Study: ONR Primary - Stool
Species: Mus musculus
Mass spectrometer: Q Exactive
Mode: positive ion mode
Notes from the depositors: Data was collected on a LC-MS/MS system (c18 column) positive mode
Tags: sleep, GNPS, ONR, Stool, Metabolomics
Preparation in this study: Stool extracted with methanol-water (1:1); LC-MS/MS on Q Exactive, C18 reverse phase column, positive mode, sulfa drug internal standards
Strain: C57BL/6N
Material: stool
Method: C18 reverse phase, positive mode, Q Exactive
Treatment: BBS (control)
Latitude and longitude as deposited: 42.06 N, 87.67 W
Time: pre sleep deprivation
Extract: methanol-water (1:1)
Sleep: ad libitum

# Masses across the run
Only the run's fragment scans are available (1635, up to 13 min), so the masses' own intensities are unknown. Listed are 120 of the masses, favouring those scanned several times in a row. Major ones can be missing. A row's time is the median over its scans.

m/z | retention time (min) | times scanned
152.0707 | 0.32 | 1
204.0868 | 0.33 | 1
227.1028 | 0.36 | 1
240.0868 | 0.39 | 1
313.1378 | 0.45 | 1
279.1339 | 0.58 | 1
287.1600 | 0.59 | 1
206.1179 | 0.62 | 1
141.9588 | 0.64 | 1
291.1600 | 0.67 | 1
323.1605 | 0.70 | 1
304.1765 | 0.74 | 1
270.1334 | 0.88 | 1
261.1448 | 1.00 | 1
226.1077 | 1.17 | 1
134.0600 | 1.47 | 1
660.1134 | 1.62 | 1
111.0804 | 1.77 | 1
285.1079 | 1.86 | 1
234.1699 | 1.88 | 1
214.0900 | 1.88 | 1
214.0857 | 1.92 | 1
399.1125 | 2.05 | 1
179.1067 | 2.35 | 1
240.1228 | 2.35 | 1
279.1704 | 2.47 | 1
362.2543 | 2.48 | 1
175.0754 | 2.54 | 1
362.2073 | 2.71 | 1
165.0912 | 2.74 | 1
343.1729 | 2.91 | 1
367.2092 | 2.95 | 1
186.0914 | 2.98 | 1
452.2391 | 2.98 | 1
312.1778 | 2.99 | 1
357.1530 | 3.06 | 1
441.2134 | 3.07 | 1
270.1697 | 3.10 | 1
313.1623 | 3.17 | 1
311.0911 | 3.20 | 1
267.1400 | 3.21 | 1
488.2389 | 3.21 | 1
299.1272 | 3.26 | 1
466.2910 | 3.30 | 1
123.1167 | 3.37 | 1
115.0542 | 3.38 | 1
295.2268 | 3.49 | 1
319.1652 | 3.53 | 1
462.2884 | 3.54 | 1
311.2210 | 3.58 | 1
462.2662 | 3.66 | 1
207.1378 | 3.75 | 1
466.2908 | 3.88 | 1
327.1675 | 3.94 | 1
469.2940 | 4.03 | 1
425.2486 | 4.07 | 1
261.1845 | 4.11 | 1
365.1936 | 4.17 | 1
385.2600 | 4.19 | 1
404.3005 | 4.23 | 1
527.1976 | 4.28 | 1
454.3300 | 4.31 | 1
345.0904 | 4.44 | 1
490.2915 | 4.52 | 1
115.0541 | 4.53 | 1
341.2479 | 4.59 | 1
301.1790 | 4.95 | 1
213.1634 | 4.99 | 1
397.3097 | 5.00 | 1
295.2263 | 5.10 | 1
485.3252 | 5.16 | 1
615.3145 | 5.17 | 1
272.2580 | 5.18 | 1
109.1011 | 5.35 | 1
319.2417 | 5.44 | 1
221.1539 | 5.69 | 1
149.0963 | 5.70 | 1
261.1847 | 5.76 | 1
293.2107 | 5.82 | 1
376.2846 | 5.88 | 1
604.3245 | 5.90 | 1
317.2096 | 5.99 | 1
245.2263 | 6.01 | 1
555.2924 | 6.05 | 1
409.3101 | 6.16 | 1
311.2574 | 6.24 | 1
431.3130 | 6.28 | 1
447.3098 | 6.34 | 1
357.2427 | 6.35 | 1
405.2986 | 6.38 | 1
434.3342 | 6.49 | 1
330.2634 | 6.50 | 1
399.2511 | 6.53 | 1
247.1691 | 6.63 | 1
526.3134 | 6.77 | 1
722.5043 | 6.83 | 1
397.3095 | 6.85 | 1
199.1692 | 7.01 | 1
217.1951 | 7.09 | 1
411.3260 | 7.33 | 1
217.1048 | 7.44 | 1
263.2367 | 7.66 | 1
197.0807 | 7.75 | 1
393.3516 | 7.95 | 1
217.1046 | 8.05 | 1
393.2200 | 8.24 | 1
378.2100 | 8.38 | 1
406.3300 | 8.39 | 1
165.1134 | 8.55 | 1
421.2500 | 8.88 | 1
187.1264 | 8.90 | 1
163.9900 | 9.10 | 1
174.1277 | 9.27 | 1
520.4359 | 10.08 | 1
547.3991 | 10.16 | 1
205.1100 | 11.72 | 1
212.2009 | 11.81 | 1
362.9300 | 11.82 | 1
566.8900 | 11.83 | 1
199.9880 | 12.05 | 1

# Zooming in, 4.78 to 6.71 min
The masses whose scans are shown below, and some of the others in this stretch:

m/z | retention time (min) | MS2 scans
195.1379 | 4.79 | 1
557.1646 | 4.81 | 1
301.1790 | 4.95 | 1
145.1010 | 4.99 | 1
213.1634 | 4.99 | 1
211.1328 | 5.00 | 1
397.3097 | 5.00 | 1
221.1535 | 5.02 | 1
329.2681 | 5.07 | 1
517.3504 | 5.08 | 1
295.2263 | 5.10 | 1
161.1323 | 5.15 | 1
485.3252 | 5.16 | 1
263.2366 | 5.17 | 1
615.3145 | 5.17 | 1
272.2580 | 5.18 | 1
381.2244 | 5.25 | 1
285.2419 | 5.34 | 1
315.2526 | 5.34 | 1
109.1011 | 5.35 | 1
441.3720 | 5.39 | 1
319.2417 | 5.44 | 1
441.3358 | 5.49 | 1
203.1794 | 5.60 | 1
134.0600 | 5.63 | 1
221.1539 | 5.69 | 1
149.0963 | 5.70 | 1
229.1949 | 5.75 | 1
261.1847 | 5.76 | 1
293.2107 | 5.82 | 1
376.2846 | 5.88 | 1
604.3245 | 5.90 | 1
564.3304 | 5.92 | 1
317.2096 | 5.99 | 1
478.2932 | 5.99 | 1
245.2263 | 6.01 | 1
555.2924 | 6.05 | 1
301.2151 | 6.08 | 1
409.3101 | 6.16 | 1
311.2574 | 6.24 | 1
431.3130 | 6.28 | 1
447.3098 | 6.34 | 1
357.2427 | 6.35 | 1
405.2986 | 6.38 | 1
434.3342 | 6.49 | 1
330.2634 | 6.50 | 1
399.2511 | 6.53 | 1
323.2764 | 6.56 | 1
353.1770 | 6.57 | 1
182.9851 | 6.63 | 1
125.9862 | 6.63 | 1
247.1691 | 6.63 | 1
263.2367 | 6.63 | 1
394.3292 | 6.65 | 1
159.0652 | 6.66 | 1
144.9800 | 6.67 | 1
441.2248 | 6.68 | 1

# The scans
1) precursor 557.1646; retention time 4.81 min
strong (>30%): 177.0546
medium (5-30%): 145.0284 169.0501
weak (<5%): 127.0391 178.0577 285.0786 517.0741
Ion formula C28H29O12+; adduct and structure open. Likely class: Cinnamic acids and derivatives.
Peak assignments:
m/z 145.0284 C9H5O2+
m/z 169.0501 C8H9O4+
m/z 177.0546 C10H9O3+

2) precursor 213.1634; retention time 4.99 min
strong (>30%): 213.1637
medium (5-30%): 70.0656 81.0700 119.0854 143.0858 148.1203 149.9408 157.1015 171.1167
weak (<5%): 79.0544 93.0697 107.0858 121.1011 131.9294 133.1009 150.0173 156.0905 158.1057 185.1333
Mass differences fit C2H4 to 185.1333, C3H6 to 171.1167, C4H8 to 157.1015. Low-mass fragments fit 171.1167 C13H15+, 157.1015 C12H13+, 143.0858 C11H11+, 133.1009 C10H13+, 121.1011 C9H13+, 119.0854 C9H11+, 107.0858 C8H11+, 93.0697 C7H9+, 81.0700 C6H9+, 79.0544 C6H7+.

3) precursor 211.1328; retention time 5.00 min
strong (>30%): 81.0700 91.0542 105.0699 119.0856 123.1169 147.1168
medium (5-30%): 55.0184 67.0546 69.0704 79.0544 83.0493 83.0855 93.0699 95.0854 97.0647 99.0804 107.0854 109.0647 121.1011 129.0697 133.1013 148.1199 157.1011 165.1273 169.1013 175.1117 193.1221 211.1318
A weak lead: FA 12:2;O2, C12H20O4, [M+H-H2O]+.
Peak assignments:
m/z 55.0184 C3H3O+
m/z 67.0546 C5H7+
m/z 69.0704 C5H9+
m/z 79.0544 C6H7+
m/z 81.0700 C6H9+
m/z 83.0493 C5H7O+
m/z 83.0855 C6H11+
m/z 91.0542 C7H7+
m/z 93.0699 C7H9+
m/z 95.0854 C7H11+
m/z 97.0647 C6H9O+
m/z 99.0804 C6H11O+
m/z 105.0699 C8H9+
m/z 107.0854 C8H11+
m/z 109.0647 C7H9O+
m/z 119.0856 C9H11+ (C3H8O3 lost)
m/z 121.1011 C9H13+ (C3H6O3 lost)
m/z 123.1169 C9H15+ (C3H4O3 lost)
m/z 129.0697 C10H9+
m/z 133.1013 C10H13+ (C2H6O3 lost)
m/z 147.1168 C11H15+ (CH2O2 + H2O lost)
m/z 157.1011 C12H13+ (3 H2O lost)
m/z 165.1273 C11H17O+ (CH2O2 lost)
m/z 175.1117 C12H15O+ (2 H2O lost)
m/z 193.1221 C12H17O2+ (H2O lost)
m/z 211.1318 precursor

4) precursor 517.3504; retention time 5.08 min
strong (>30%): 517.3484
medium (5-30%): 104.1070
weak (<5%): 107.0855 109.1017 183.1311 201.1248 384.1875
Ion formula probably C29H50NaO6+. Another ion of the same compound would help confirm this.

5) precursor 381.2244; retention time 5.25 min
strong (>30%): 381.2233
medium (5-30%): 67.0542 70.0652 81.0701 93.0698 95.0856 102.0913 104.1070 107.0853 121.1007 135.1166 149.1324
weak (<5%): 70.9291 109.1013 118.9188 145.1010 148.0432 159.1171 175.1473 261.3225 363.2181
Low-mass fragments fit 159.1171 C12H15+, 149.1324 C11H17+, 145.1010 C11H13+, 135.1166 C10H15+, 121.1007 C9H13+, 109.1013 C8H13+, 107.0853 C8H11+, 104.1070 C5H14NO+, 102.0913 C5H12NO+, 95.0856 C7H11+, 93.0698 C7H9+, 81.0701 C6H9+, 70.0652 C4H8N+, 67.0542 C5H7+. Commonly read as 104.1070 (choline), 70.0652 (proline immonium), though other structures fit.

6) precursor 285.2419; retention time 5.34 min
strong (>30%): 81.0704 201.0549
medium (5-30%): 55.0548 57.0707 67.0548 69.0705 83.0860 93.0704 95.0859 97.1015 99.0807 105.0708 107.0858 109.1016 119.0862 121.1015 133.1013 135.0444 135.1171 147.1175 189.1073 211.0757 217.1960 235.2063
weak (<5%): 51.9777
Ion formula C17H33O3+; adduct and structure open. Likely class: Fatty Acyls.
Peak assignments:
m/z 55.0548 C4H7+
m/z 57.0707 C4H9+
m/z 67.0548 C5H7+
m/z 69.0705 C5H9+
m/z 81.0704 C6H9+
m/z 83.0860 C6H11+
m/z 93.0704 C7H9+
m/z 95.0859 C7H11+
m/z 97.1015 C7H13+
m/z 99.0807 C6H11O+
m/z 105.0708 C8H9+
m/z 107.0858 C8H11+
m/z 109.1016 C8H13+
m/z 119.0862 C9H11+
m/z 121.1015 C9H13+
m/z 133.1013 C10H13+
m/z 135.1171 C10H15+
m/z 147.1175 C11H15+
m/z 217.1960 C16H25+
m/z 235.2063 C16H27O+

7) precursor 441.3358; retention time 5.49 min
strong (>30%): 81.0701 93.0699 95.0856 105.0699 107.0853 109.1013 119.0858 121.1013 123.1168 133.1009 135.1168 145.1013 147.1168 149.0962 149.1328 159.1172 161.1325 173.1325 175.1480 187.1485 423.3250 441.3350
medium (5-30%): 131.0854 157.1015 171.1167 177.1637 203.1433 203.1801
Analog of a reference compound (CC(=CCCC(C)C1CCC2(C)C3=CCC4C(C)(C)C(=O)CCC4(C)C3CCC12C)C(=O)O); mass difference -14.0157, -CH2. That gives C29H44O3 ([M+H]+). Likely change: one CH2 fewer (demethylated form or lower homolog). The scaffold is a hypothesis.
Peak assignments:
m/z 81.0701 C6H9+
m/z 93.0699 C7H9+
m/z 95.0856 C7H11+
m/z 105.0699 C8H9+
m/z 107.0853 C8H11+
m/z 109.1013 C8H13+
m/z 119.0858 C9H11+
m/z 121.1013 C9H13+
m/z 123.1168 C9H15+
m/z 131.0854 C10H11+
m/z 133.1009 C10H13+
m/z 135.1168 C10H15+
m/z 145.1013 C11H13+
m/z 147.1168 C11H15+
m/z 149.0962 C10H13O+
m/z 149.1328 C11H17+
m/z 157.1015 C12H13+
m/z 159.1172 C12H15+
m/z 161.1325 C12H17+
m/z 171.1167 C13H15+
m/z 173.1325 C13H17+
m/z 175.1480 C13H19+
m/z 187.1485 C14H19+
m/z 203.1801 C15H23+
m/z 423.3250 C29H43O2+ (H2O lost)
m/z 441.3350 precursor

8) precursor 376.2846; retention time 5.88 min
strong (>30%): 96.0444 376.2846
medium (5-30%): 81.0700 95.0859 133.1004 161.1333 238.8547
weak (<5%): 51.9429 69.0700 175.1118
Ion formula C23H38NO3+; adduct and structure open.
Peak assignments:
m/z 81.0700 C6H9+
m/z 95.0859 C7H11+
m/z 96.0444 C5H6NO+
m/z 133.1004 C10H13+
m/z 161.1333 C12H17+
m/z 175.1118 C12H15O+
m/z 376.2846 precursor

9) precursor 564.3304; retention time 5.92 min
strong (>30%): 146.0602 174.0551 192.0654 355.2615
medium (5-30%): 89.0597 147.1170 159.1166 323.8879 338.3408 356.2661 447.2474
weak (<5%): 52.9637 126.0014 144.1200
Likely formula C34H45NO6 ([M+H]+, ion C34H46NO6+). Likely class: Steroids and steroid derivatives.
Structure candidates for C34H45NO6 [M+H]+, most likely first:
CC(CCC(=O)O)C1CCC2C3C(=O)CC4CC(OC(=O)CC5C(=O)Nc6ccccc65)CCC4(C)C3CCC12C (in silico), p=14%
CC(CCC(=O)O)C1CCC2C3CCC4CC(OC(=O)CC5C(=O)Nc6ccccc65)CCC4(C)C3CC(=O)C12C (in silico), p=5%
other, p=81%
Peak assignments:
m/z 146.0602 C9H8NO+
m/z 147.1170 C11H15+
m/z 159.1166 C12H15+
m/z 174.0551 C10H8NO2+
m/z 192.0654 C10H10NO3+
m/z 355.2615 C24H35O2+

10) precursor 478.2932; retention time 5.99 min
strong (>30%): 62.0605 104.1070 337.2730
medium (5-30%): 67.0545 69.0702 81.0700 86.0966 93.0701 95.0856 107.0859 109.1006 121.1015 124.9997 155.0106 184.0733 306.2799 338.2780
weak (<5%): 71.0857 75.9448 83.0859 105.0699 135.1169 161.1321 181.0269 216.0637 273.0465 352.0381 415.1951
Ion formula C23H45NO7P+; adduct and structure open. Likely class: Glycerophospholipids.
Peak assignments:
m/z 62.0605 C2H8NO+
m/z 67.0545 C5H7+
m/z 69.0702 C5H9+
m/z 71.0857 C5H11+
m/z 81.0700 C6H9+
m/z 86.0966 C5H12N+
m/z 93.0701 C7H9+
m/z 95.0856 C7H11+
m/z 104.1070 C5H14NO+
m/z 107.0859 C8H11+
m/z 109.1006 C8H13+
m/z 121.1015 C9H13+
m/z 124.9997 C2H6O4P+
m/z 135.1169 C10H15+
m/z 155.0106 C3H8O5P+
m/z 161.1321 C12H17+
m/z 181.0269 C5H10O5P+
m/z 184.0733 C5H15NO4P+
m/z 216.0637 C5H15NO6P+
m/z 306.2799 C20H36NO+
m/z 337.2730 C21H37O3+

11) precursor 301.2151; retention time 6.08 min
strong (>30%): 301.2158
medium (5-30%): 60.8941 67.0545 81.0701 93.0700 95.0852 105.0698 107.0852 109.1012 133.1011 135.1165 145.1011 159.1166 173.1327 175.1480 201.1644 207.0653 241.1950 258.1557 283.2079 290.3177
Ion formula probably C20H29O2+.
Peak assignments:
m/z 67.0545 C5H7+
m/z 81.0701 C6H9+
m/z 93.0700 C7H9+
m/z 95.0852 C7H11+
m/z 105.0698 C8H9+
m/z 107.0852 C8H11+
m/z 109.1012 C8H13+
m/z 133.1011 C10H13+
m/z 135.1165 C10H15+
m/z 145.1011 C11H13+
m/z 159.1166 C12H15+
m/z 173.1327 C13H17+
m/z 175.1480 C13H19+
m/z 201.1644 C15H21+
m/z 241.1950 C18H25+ (C2H4O2 lost)
m/z 301.2158 precursor

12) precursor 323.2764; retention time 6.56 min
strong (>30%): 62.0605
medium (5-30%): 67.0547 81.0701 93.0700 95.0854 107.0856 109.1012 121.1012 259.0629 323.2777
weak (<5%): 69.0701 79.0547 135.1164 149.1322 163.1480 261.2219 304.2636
Low-mass fragments fit 121.1012 C9H13+, 109.1012 C8H13+, 107.0856 C8H11+, 95.0854 C7H11+, 93.0700 C7H9+, 81.0701 C6H9+, 67.0547 C5H7+, 62.0605 C2H8NO+.

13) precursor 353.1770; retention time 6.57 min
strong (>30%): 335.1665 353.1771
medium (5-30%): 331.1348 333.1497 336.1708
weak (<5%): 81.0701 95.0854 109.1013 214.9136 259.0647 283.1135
Ion formula C20H22FN4O+; adduct and structure open. A better scan would help confirm this.
Peak assignments:
m/z 335.1665 C20H20FN4+ (H2O lost)
m/z 353.1771 precursor

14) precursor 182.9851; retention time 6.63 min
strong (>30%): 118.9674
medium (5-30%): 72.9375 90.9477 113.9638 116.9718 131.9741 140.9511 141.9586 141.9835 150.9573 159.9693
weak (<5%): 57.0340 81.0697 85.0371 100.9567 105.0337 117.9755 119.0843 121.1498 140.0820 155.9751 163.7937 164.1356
Reads as inorganic or metal-containing ion.

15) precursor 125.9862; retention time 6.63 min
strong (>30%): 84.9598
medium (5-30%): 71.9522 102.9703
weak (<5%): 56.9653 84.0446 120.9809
Reads as calcium adduct ion (CaC3H4NO2+).

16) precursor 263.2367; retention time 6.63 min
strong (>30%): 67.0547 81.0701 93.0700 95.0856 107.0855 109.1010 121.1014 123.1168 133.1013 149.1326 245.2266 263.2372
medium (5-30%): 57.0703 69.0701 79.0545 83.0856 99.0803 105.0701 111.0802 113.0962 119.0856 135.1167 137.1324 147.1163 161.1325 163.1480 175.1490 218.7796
Ion formula C18H31O+; adduct and structure open. Likely class: Fatty Acyls.
Peak assignments:
m/z 57.0703 C4H9+
m/z 67.0547 C5H7+
m/z 69.0701 C5H9+
m/z 79.0545 C6H7+
m/z 81.0701 C6H9+
m/z 83.0856 C6H11+
m/z 93.0700 C7H9+
m/z 95.0856 C7H11+
m/z 99.0803 C6H11O+
m/z 105.0701 C8H9+
m/z 107.0855 C8H11+
m/z 109.1010 C8H13+
m/z 111.0802 C7H11O+
m/z 113.0962 C7H13O+
m/z 119.0856 C9H11+
m/z 121.1014 C9H13+
m/z 123.1168 C9H15+
m/z 133.1013 C10H13+
m/z 135.1167 C10H15+
m/z 137.1324 C10H17+
m/z 147.1163 C11H15+
m/z 149.1326 C11H17+
m/z 161.1325 C12H17+
m/z 163.1480 C12H19+
m/z 175.1490 C13H19+ (C5H12O lost)
m/z 245.2266 C18H29+ (H2O lost)
m/z 263.2372 precursor

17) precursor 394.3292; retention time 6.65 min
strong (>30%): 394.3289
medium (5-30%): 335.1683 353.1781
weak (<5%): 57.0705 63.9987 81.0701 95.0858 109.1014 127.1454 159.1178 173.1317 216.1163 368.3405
Low-mass fragments fit 173.1317 C13H17+, 109.1014 C8H13+, 95.0858 C7H11+, 81.0701 C6H9+, 57.0705 C4H9+.

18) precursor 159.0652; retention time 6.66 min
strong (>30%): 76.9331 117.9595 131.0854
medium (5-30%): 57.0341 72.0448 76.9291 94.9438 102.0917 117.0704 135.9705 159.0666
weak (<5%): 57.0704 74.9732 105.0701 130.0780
Reads as inorganic or metal-containing ion.

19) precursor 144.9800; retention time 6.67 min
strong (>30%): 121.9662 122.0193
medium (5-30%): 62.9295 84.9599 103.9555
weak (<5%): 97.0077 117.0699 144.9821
Reads as inorganic or metal-containing ion.

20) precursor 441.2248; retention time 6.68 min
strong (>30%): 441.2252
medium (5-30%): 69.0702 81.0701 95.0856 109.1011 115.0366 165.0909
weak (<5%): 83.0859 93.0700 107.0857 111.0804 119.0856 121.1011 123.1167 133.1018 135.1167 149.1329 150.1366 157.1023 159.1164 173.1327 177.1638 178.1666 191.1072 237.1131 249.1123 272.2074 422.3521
Ion formula probably C24H34NaO6+.
Peak assignments:
m/z 69.0702 C5H9+
m/z 81.0701 C6H9+
m/z 83.0859 C6H11+
m/z 93.0700 C7H9+
m/z 95.0856 C7H11+
m/z 107.0857 C8H11+
m/z 109.1011 C8H13+
m/z 111.0804 C7H11O+
m/z 115.0366 C3H8NaO3+
m/z 119.0856 C9H11+
m/z 121.1011 C9H13+
m/z 123.1167 C9H15+
m/z 133.1018 C10H13+
m/z 135.1167 C10H15+
m/z 149.1329 C11H17+
m/z 159.1164 C12H15+
m/z 165.0909 C10H13O2+
m/z 173.1327 C13H17+
m/z 177.1638 C13H21+
m/z 191.1072 C12H15O2+
m/z 237.1131 C13H17O4+
m/z 249.1123 C14H17O4+
m/z 441.2252 precursor

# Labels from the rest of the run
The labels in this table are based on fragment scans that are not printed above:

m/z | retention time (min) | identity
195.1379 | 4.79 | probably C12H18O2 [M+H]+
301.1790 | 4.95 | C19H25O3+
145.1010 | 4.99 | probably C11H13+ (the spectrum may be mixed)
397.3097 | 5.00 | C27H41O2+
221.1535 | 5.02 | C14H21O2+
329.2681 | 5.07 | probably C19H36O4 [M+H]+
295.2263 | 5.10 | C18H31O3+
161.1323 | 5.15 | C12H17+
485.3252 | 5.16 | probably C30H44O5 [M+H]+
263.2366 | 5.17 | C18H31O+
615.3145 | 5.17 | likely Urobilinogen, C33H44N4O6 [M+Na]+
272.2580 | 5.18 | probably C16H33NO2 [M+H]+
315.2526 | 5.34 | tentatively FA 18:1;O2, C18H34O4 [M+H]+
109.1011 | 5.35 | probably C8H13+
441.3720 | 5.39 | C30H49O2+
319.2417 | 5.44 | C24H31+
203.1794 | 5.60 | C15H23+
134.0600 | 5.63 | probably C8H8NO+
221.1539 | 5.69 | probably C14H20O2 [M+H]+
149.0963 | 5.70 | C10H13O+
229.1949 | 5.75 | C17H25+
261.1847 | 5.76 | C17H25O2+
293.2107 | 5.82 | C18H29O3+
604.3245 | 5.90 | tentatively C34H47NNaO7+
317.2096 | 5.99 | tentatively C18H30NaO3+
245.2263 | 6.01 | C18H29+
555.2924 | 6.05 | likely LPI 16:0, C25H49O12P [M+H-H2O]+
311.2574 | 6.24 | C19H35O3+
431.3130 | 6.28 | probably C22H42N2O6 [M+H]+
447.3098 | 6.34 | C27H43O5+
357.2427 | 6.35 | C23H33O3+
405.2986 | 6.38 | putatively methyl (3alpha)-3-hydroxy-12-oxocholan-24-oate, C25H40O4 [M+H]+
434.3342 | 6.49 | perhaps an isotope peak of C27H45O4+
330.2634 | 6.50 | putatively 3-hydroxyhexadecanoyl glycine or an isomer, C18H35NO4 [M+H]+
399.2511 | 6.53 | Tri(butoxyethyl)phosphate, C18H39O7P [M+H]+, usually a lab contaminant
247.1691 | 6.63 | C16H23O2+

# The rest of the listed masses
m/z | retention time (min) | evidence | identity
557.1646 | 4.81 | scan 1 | C28H29O12+
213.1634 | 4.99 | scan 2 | unassigned
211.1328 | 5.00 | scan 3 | tentatively FA 12:2;O2, C12H20O4 [M+H-H2O]+
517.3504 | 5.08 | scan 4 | tentatively C29H50NaO6+
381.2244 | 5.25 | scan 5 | unassigned
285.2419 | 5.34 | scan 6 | C17H33O3+
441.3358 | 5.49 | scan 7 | probably C29H44O3 [M+H]+
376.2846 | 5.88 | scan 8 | C23H38NO3+
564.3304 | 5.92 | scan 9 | probably C34H45NO6 [M+H]+
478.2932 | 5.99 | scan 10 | C23H45NO7P+
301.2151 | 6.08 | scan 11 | tentatively C20H29O2+
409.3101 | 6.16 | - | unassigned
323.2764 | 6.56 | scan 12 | unassigned
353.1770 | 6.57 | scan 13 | probably C20H22FN4O+
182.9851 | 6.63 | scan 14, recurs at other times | probably an inorganic or metal-containing ion (perhaps background, or a peak's tail)
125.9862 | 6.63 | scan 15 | probably a calcium adduct ion
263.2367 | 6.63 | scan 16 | C18H31O+
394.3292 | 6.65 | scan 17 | unassigned
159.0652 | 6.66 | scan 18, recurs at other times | probably an inorganic or metal-containing ion (perhaps background, or a peak's tail)
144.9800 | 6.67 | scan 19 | probably an inorganic or metal-containing ion
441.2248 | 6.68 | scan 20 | tentatively C24H34NaO6+